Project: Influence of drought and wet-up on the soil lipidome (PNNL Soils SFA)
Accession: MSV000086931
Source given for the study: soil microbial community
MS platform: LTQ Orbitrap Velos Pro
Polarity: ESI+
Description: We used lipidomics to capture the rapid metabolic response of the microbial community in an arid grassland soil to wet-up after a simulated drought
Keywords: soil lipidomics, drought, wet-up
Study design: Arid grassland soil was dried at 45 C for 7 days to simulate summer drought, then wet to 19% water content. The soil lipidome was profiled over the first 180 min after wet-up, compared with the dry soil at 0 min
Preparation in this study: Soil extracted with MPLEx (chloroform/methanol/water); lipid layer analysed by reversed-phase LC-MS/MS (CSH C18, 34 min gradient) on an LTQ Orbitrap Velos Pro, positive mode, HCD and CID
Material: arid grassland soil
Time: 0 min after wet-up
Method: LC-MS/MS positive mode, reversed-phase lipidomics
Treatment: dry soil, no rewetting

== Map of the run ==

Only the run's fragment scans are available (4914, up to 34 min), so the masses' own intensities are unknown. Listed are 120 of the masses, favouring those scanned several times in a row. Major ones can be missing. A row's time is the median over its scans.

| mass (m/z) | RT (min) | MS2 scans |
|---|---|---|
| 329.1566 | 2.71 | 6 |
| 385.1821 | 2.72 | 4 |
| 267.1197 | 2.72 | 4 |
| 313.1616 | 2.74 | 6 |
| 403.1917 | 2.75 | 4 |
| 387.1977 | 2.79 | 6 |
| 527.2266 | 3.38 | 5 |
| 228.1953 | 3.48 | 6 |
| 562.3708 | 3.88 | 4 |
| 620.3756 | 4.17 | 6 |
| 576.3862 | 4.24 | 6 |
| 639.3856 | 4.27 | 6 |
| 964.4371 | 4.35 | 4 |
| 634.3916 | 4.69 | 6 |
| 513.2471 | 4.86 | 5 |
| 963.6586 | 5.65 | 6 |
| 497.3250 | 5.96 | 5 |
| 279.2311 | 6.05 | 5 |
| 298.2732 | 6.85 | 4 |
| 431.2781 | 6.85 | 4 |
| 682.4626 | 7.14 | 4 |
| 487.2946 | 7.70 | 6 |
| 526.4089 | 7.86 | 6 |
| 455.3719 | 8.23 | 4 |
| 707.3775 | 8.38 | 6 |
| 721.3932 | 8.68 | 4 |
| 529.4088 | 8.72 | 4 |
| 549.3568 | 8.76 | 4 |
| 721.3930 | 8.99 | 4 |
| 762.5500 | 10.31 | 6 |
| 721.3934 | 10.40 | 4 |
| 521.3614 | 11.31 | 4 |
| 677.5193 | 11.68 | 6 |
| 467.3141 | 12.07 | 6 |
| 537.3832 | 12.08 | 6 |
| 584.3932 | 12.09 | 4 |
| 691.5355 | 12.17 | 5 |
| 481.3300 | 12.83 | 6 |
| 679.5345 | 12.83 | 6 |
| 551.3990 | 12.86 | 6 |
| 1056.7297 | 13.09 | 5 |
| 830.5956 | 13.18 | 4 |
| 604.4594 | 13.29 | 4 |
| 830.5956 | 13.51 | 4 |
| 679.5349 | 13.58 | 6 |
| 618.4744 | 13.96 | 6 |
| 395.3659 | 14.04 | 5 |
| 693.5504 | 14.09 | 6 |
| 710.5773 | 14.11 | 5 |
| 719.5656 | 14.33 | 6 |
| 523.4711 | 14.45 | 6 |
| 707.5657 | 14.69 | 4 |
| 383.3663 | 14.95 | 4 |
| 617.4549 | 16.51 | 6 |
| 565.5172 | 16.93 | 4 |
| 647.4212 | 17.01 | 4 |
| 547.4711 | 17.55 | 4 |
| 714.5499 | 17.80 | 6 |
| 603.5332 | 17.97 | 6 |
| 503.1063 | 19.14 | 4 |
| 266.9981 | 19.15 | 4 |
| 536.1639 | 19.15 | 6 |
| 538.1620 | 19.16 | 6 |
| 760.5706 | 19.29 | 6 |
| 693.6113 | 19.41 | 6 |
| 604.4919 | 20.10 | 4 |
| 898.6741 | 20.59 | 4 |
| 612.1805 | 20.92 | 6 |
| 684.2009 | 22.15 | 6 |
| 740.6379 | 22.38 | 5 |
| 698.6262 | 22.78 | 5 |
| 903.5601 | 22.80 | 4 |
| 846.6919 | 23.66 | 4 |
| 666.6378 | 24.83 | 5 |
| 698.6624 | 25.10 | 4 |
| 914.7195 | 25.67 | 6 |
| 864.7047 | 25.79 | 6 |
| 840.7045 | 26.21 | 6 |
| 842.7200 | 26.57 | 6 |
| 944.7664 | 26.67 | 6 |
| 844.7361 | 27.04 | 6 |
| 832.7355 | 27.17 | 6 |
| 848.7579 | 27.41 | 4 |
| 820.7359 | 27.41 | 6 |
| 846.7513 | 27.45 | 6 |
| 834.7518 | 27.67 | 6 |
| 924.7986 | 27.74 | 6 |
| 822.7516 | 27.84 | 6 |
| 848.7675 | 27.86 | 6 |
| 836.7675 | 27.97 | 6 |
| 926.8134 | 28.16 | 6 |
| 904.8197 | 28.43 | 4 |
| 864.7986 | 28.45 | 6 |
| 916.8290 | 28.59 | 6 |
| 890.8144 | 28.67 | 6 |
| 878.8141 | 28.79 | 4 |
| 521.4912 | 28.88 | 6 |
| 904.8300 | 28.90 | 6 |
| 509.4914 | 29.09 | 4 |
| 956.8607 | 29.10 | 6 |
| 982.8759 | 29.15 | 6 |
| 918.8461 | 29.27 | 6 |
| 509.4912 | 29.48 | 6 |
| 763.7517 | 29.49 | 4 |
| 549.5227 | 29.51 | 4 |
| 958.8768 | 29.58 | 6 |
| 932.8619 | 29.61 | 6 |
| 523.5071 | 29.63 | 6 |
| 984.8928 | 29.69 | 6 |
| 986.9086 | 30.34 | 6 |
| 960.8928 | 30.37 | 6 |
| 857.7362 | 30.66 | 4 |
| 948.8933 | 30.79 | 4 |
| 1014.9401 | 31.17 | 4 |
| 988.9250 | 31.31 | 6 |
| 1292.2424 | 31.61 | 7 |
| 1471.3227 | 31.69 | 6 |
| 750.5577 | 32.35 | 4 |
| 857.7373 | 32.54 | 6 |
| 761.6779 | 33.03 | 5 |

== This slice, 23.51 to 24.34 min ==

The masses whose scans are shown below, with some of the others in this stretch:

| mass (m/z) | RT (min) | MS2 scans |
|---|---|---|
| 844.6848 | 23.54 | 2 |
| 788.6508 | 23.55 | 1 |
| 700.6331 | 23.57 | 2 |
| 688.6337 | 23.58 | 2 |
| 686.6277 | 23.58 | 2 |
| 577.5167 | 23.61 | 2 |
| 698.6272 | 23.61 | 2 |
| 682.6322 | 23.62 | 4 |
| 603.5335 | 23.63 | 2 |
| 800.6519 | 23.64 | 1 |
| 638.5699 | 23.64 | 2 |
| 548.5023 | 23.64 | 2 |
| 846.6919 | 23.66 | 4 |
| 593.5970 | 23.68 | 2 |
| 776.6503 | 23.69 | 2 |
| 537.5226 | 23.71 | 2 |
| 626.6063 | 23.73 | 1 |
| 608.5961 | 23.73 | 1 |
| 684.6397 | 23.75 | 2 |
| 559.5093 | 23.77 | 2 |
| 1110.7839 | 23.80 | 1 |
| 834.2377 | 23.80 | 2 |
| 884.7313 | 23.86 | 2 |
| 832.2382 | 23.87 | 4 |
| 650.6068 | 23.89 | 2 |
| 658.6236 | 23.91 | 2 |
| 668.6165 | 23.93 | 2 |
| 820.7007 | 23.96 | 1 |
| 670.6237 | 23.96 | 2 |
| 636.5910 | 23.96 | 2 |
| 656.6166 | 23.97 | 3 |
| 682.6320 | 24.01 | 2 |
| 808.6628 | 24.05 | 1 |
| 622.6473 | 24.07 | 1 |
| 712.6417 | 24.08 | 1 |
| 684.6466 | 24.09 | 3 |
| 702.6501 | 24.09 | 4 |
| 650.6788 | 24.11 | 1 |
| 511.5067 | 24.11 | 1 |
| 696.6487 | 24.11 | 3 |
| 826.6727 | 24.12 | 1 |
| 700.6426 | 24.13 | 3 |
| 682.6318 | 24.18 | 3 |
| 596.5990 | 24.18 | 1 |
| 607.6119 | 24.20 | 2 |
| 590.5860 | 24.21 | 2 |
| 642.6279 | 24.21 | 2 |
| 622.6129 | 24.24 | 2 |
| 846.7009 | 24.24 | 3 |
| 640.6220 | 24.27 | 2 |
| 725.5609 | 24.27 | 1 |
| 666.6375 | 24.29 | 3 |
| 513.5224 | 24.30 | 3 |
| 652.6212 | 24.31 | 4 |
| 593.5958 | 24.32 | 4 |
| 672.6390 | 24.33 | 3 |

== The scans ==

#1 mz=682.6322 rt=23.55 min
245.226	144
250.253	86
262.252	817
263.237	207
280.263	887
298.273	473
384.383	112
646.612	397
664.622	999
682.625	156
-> Ion C42H84NO5+, likely [M+H]+ of C42H83NO5; structure open. Likely class: Sphingolipids.
Assigned peaks: 245.226: C18H29+; 250.253: C17H32N+; 262.252: C18H32N+; 263.237: C18H31O+; 280.263: C18H34NO+; 298.273: C18H36NO2+; 384.383: C24H50NO2+; 646.612: C42H80NO3+ (2 H2O lost); 664.622: C42H82NO4+ (H2O lost); 682.625: precursor

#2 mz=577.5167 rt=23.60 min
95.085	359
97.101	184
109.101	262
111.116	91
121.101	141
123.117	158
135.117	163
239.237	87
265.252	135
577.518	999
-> Composition C37H69O4+; not identified further. Likely class: Glycerolipids.
Assigned peaks: 95.085: C7H11+; 97.101: C7H13+; 109.101: C8H13+; 111.116: C8H15+; 121.101: C9H13+; 123.117: C9H15+; 135.117: C10H15+; 239.237: C16H31O+; 265.252: C18H33O+; 577.518: precursor

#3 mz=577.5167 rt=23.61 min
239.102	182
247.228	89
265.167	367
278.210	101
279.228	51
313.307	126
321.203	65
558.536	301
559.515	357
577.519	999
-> Best ion formula, uncertain: C37H69O4+. A better scan would help confirm this. Some main peaks are unassigned, so the spectrum may be mixed.

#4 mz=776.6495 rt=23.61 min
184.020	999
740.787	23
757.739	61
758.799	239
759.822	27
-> Best ion formula, uncertain: C44H91NO7P+. A better scan would help confirm this. Some main peaks are unassigned, so the spectrum may be mixed.

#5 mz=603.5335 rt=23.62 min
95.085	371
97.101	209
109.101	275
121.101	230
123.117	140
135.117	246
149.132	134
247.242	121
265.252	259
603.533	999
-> Ion C39H71O4+, likely [M+H-H2O]+ of C39H72O5; structure open. Likely class: Glycerolipids.
Assigned peaks: 95.085: C7H11+; 97.101: C7H13+; 109.101: C8H13+; 121.101: C9H13+; 123.117: C9H15+; 135.117: C10H15+; 149.132: C11H17+; 247.242: C18H31+; 265.252: C18H33O+; 603.533: precursor

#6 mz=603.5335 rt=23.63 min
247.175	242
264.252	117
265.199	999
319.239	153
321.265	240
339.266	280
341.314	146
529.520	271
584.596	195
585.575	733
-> Composition C39H71O4+; not identified further. A better scan would help confirm this.

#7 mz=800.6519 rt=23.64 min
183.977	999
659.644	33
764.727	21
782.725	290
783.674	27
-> Best ion formula, uncertain: C46H91NO7P+. A better scan would help confirm this.

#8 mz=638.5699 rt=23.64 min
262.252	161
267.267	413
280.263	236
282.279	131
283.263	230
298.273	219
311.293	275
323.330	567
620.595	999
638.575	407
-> Best ion formula, uncertain: C39H76NO5+.
Assigned peaks: 262.252: C18H32N+; 267.267: C18H35O+; 280.263: C18H34NO+; 282.279: C18H36NO+; 283.263: C18H35O2+; 298.273: C18H36NO2+; 311.293: C20H39O2+; 323.330: C22H43O+; 638.575: precursor

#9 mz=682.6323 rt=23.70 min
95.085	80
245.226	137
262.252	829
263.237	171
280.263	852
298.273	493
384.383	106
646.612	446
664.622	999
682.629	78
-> Ion C42H84NO5+, likely [M+H]+ of C42H83NO5; structure open. Likely class: Sphingolipids.
Assigned peaks: 95.085: C7H11+; 245.226: C18H29+; 262.252: C18H32N+; 263.237: C18H31O+; 280.263: C18H34NO+; 298.273: C18H36NO2+; 384.383: C24H50NO2+; 646.612: C42H80NO3+ (2 H2O lost); 664.622: C42H82NO4+ (H2O lost); 682.629: precursor

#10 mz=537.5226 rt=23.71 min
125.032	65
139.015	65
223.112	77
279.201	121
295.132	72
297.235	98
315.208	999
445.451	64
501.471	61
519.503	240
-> Best ion formula, uncertain: C35H69O3+. A better scan would help confirm this. Some main peaks are unassigned, so the spectrum may be mixed.

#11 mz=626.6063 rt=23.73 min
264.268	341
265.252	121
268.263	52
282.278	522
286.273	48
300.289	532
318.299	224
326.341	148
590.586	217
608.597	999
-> Tentatively the lipid Cer 39:0;O3 (C39H79NO4, [M+H]+).
Assigned peaks: 264.268: C18H34N+; 265.252: C18H33O+; 268.263: C17H34NO+; 282.278: C18H36NO+; 286.273: C17H36NO2+; 300.289: C18H38NO2+; 318.299: C18H40NO3+; 326.341: C21H44NO+; 590.586: C39H76NO2+ (2 H2O lost); 608.597: C39H78NO3+ (H2O lost)

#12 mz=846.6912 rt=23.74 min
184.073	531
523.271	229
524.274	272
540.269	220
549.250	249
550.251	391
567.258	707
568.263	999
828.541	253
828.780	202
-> Lipid: PC 40:0 (C48H96NO8P, [M+H]+).
Assigned peaks: 184.073: C5H15NO4P+

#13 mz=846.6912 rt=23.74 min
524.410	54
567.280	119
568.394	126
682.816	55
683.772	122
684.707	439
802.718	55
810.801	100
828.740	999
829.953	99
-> Best ion formula, uncertain: C48H97NO8P+. A better scan would help confirm this.

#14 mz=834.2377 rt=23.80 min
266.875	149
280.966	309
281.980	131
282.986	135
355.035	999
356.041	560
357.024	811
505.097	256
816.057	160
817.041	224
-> Likely siloxane background ion. A better scan would help confirm this.

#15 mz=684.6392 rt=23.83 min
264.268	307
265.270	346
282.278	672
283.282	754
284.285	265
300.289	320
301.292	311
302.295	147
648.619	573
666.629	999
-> Composition C42H84NO5+; not identified further. What was isolated is the M+2 isotope of that ion.

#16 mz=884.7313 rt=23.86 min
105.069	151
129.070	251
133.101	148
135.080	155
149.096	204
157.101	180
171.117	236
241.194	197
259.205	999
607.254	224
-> Best ion formula, uncertain: C55H98NO7+.
Assigned peaks: 105.069: C8H9+; 129.070: C10H9+; 133.101: C10H13+; 135.080: C9H11O+; 149.096: C10H13O+; 157.101: C12H13+; 171.117: C13H15+; 241.194: C18H25+; 259.205: C18H27O+

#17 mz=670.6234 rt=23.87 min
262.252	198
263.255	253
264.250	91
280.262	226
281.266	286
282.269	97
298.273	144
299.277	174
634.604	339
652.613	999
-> Composition C41H82NO5+; not identified further. What was isolated is the M+2 isotope of that ion.

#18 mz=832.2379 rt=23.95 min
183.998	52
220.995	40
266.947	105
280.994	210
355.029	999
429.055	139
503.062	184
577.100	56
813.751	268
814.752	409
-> Likely siloxane background ion. A better scan would help confirm this.

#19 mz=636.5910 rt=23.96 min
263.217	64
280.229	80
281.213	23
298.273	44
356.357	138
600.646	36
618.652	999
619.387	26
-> Best ion formula, uncertain: C40H78NO4+. Some main peaks are unassigned, so the spectrum may be mixed.

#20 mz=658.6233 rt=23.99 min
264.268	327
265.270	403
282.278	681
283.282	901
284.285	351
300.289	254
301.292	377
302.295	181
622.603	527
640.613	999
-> Composition C40H82NO5+; not identified further. What was isolated is the M+2 isotope of that ion.

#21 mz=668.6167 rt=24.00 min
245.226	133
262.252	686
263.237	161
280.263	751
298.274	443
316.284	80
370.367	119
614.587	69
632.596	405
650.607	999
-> Ion C41H82NO5+, likely [M+H]+ of C41H81NO5; structure open.
Assigned peaks: 245.226: C18H29+; 262.252: C18H32N+; 263.237: C18H31O+; 280.263: C18H34NO+; 298.274: C18H36NO2+; 316.284: C18H38NO3+; 370.367: C23H48NO2+; 614.587: C41H76NO2+ (3 H2O lost); 632.596: C41H78NO3+ (2 H2O lost); 650.607: C41H80NO4+ (H2O lost)

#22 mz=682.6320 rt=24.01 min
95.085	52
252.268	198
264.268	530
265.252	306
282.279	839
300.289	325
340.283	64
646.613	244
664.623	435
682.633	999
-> Composition C42H84NO5+; not identified further. Likely class: Sphingolipids.
Assigned peaks: 95.085: C7H11+; 252.268: C17H34N+; 264.268: C18H34N+; 265.252: C18H33O+; 282.279: C18H36NO+; 300.289: C18H38NO2+; 340.283: C20H38NO3+; 646.613: C42H80NO3+ (2 H2O lost); 664.623: C42H82NO4+ (H2O lost); 682.633: precursor

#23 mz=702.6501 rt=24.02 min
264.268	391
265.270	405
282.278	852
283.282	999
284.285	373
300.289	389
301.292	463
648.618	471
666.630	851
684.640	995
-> Composition C42H86NO6+; not identified further. What was isolated is the M+2 isotope of that ion.

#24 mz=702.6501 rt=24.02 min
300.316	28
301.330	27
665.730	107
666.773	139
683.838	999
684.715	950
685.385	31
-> Composition C42H86NO6+; not identified further. What was isolated is the M+2 isotope of that ion.

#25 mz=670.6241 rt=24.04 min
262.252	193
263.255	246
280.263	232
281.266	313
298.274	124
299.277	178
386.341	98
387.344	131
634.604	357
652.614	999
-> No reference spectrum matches. No confident formula. Mass differences fit H2O to 652.614, 2 H2O to 634.604.

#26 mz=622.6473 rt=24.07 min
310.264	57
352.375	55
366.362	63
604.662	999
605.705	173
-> Likely inorganic or metal-containing ion. A better scan would help confirm this.

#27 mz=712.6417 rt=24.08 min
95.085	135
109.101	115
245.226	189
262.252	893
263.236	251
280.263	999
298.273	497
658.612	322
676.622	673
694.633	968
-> Tentatively the lipid Cer 43:1;O5 (C43H85NO6, [M+H]+).
Assigned peaks: 95.085: C7H11+; 109.101: C8H13+; 245.226: C18H29+; 262.252: C18H32N+; 263.236: C18H31O+; 280.263: C18H34NO+; 298.273: C18H36NO2+; 658.612: C43H80NO3+ (3 H2O lost); 676.622: C43H82NO4+ (2 H2O lost); 694.633: C43H84NO5+ (H2O lost)

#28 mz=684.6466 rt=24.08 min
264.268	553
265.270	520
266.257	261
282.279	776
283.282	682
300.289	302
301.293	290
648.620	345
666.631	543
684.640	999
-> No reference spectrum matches. No confident formula.

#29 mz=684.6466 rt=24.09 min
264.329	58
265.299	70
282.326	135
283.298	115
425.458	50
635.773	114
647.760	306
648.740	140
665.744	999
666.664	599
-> Best ion formula, uncertain: C42H86NO5+. A better scan would help confirm this. Some main peaks are unassigned, so the spectrum may be mixed.

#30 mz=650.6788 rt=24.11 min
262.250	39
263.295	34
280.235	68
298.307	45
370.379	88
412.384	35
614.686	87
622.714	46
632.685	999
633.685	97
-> Best ion formula, uncertain: C43H88NO2+. A better scan would help confirm this.

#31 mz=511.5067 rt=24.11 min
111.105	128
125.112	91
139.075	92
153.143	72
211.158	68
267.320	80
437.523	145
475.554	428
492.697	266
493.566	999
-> Composition C33H67O3+; not identified further. A better scan would help confirm this. Some main peaks are unassigned, so the spectrum may be mixed.

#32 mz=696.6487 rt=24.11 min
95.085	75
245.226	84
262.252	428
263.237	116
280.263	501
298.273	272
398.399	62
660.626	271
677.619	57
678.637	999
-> Ion C43H86NO5+, likely [M+H]+ of C43H85NO5; structure open.
Assigned peaks: 95.085: C7H11+; 245.226: C18H29+; 262.252: C18H32N+; 263.237: C18H31O+; 280.263: C18H34NO+; 298.273: C18H36NO2+; 398.399: C25H52NO2+; 660.626: C43H82NO3+ (2 H2O lost); 678.637: C43H84NO4+ (H2O lost)

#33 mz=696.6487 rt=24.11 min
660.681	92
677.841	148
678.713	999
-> Best ion formula, uncertain: C43H86NO5+. Some main peaks are unassigned, so the spectrum may be mixed.

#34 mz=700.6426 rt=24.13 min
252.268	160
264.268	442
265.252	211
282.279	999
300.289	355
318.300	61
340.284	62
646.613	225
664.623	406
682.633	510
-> Ion C42H86NO6+, likely [M+H]+ of C42H85NO6; structure open. Likely class: Sphingolipids.
Assigned peaks: 252.268: C17H34N+; 264.268: C18H34N+; 265.252: C18H33O+; 282.279: C18H36NO+; 300.289: C18H38NO2+; 318.300: C18H40NO3+; 340.284: C20H38NO3+; 646.613: C42H80NO3+ (3 H2O lost); 664.623: C42H82NO4+ (2 H2O lost); 682.633: C42H84NO5+ (H2O lost)

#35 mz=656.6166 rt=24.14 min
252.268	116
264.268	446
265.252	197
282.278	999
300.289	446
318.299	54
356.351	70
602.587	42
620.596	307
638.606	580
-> Tentatively the lipid Cer 40:0;O4 (C40H81NO5, [M+H]+).
Assigned peaks: 252.268: C17H34N+; 264.268: C18H34N+; 265.252: C18H33O+; 282.278: C18H36NO+; 300.289: C18H38NO2+; 318.299: C18H40NO3+; 356.351: C22H46NO2+; 602.587: C40H76NO2+ (3 H2O lost); 620.596: C40H78NO3+ (2 H2O lost); 638.606: C40H80NO4+ (H2O lost)

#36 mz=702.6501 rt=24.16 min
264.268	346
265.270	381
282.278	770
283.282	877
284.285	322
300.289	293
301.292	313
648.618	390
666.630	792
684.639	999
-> Best ion formula, uncertain: C42H86NO6+. What was isolated is the M+2 isotope of that ion.

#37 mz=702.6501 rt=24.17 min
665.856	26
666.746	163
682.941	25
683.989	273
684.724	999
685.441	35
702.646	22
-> Composition C42H86NO6+; not identified further. What was isolated is the M+2 isotope of that ion.

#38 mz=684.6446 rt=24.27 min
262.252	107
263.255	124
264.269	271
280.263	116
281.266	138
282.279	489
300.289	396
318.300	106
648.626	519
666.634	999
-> Tentatively the lipid Cer 42:0;O4 (C42H85NO5, [M+H]+). A better scan would help confirm this.
Assigned peaks: 262.252: C18H32N+; 264.269: C18H34N+; 280.263: C18H34NO+; 282.279: C18H36NO+; 300.289: C18H38NO2+; 318.300: C18H40NO3+; 648.626: C42H82NO3+ (2 H2O lost); 666.634: C42H84NO4+ (H2O lost)

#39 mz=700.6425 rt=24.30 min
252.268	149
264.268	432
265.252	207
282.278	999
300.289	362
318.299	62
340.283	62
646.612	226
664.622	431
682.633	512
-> Ion C42H86NO6+, likely [M+H]+ of C42H85NO6; structure open. Likely class: Sphingolipids.
Assigned peaks: 252.268: C17H34N+; 264.268: C18H34N+; 265.252: C18H33O+; 282.278: C18H36NO+; 300.289: C18H38NO2+; 318.299: C18H40NO3+; 340.283: C20H38NO3+; 646.612: C42H80NO3+ (3 H2O lost); 664.622: C42H82NO4+ (2 H2O lost); 682.633: C42H84NO5+ (H2O lost)

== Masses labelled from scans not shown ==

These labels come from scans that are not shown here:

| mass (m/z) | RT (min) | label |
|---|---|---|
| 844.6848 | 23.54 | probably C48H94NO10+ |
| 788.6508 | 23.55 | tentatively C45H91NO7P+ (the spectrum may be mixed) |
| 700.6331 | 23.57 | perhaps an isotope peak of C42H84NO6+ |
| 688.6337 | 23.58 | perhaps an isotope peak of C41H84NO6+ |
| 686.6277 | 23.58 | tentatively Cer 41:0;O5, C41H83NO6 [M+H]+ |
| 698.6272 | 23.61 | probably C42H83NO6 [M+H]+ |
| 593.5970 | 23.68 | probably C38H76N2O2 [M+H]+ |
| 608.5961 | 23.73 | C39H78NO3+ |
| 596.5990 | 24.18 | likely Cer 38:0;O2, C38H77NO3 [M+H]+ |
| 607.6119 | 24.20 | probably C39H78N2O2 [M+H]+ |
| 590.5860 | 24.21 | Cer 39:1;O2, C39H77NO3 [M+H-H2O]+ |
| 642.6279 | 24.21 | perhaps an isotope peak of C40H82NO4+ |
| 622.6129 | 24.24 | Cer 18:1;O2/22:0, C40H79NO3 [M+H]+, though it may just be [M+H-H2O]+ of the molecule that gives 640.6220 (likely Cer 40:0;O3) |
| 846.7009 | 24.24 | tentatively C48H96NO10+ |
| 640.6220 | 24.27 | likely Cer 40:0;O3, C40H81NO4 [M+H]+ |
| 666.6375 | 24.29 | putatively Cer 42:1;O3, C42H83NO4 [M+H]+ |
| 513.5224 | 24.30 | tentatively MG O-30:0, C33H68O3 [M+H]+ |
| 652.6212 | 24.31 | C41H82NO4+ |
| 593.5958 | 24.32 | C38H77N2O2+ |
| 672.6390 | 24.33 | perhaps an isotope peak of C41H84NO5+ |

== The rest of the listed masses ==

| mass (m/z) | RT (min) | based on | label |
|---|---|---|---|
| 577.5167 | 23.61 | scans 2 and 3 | C37H69O4+ |
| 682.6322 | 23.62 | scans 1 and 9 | probably C42H83NO5 [M+H]+ |
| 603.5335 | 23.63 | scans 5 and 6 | probably C39H72O5 [M+H-H2O]+ |
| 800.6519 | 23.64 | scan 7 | tentatively C46H91NO7P+ |
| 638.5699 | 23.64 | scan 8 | tentatively C39H76NO5+ |
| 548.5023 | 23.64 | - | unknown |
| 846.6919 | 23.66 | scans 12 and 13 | PC 40:0, C48H96NO8P [M+H]+ |
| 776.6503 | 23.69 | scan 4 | tentatively C44H91NO7P+ (the spectrum may be mixed) |
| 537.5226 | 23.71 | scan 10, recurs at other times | tentatively C35H69O3+ (the spectrum may be mixed) (perhaps background, or a peak's tail) |
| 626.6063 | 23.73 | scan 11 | tentatively Cer 39:0;O3, C39H79NO4 [M+H]+ |
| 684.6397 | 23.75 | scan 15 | perhaps an isotope peak of C42H84NO5+ |
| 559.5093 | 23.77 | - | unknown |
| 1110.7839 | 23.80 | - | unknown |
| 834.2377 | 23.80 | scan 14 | probably a siloxane background ion |
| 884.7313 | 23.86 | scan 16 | tentatively C55H98NO7+ |
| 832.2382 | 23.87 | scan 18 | probably a siloxane background ion |
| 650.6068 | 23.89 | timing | probably [M+H-H2O]+ of the molecule that gives 668.6165 (C41H81NO5) |
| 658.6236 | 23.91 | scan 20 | perhaps an isotope peak of C40H82NO5+ |
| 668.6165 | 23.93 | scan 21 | probably C41H81NO5 [M+H]+ |
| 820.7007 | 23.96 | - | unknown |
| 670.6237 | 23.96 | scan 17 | perhaps an isotope peak of C41H82NO5+ |
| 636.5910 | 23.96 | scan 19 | tentatively C40H78NO4+ (the spectrum may be mixed) |
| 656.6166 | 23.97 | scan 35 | tentatively Cer 40:0;O4, C40H81NO5 [M+H]+ |
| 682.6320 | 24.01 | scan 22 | C42H84NO5+ |
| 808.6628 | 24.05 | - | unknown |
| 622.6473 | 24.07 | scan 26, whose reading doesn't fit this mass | unknown |
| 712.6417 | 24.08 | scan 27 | tentatively Cer 43:1;O5, C43H85NO6 [M+H]+ |
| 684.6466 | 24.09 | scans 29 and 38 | tentatively Cer 42:0;O4, C42H85NO5 [M+H]+ |
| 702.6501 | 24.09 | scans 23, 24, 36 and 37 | perhaps an isotope peak of C42H86NO6+ |
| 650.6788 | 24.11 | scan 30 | tentatively C43H88NO2+ |
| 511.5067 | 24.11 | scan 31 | probably C33H67O3+ (the spectrum may be mixed) |
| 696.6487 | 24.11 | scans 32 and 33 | probably C43H85NO5 [M+H]+ |
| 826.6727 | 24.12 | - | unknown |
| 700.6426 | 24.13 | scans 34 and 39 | probably C42H85NO6 [M+H]+ |
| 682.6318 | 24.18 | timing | probably [M+H-H2O]+ of the molecule that gives 700.6426 (C42H85NO6) |
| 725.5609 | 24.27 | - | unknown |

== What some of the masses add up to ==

- At 23.93 min, 2 masses probably come from one molecule, C41H81NO5: 668.6165 [M+H]+ and 650.6068 [M+H-H2O]+.
- At 24.13 min, 2 masses probably come from one molecule, C42H85NO6: 700.6426 [M+H]+ and 682.6318 [M+H-H2O]+.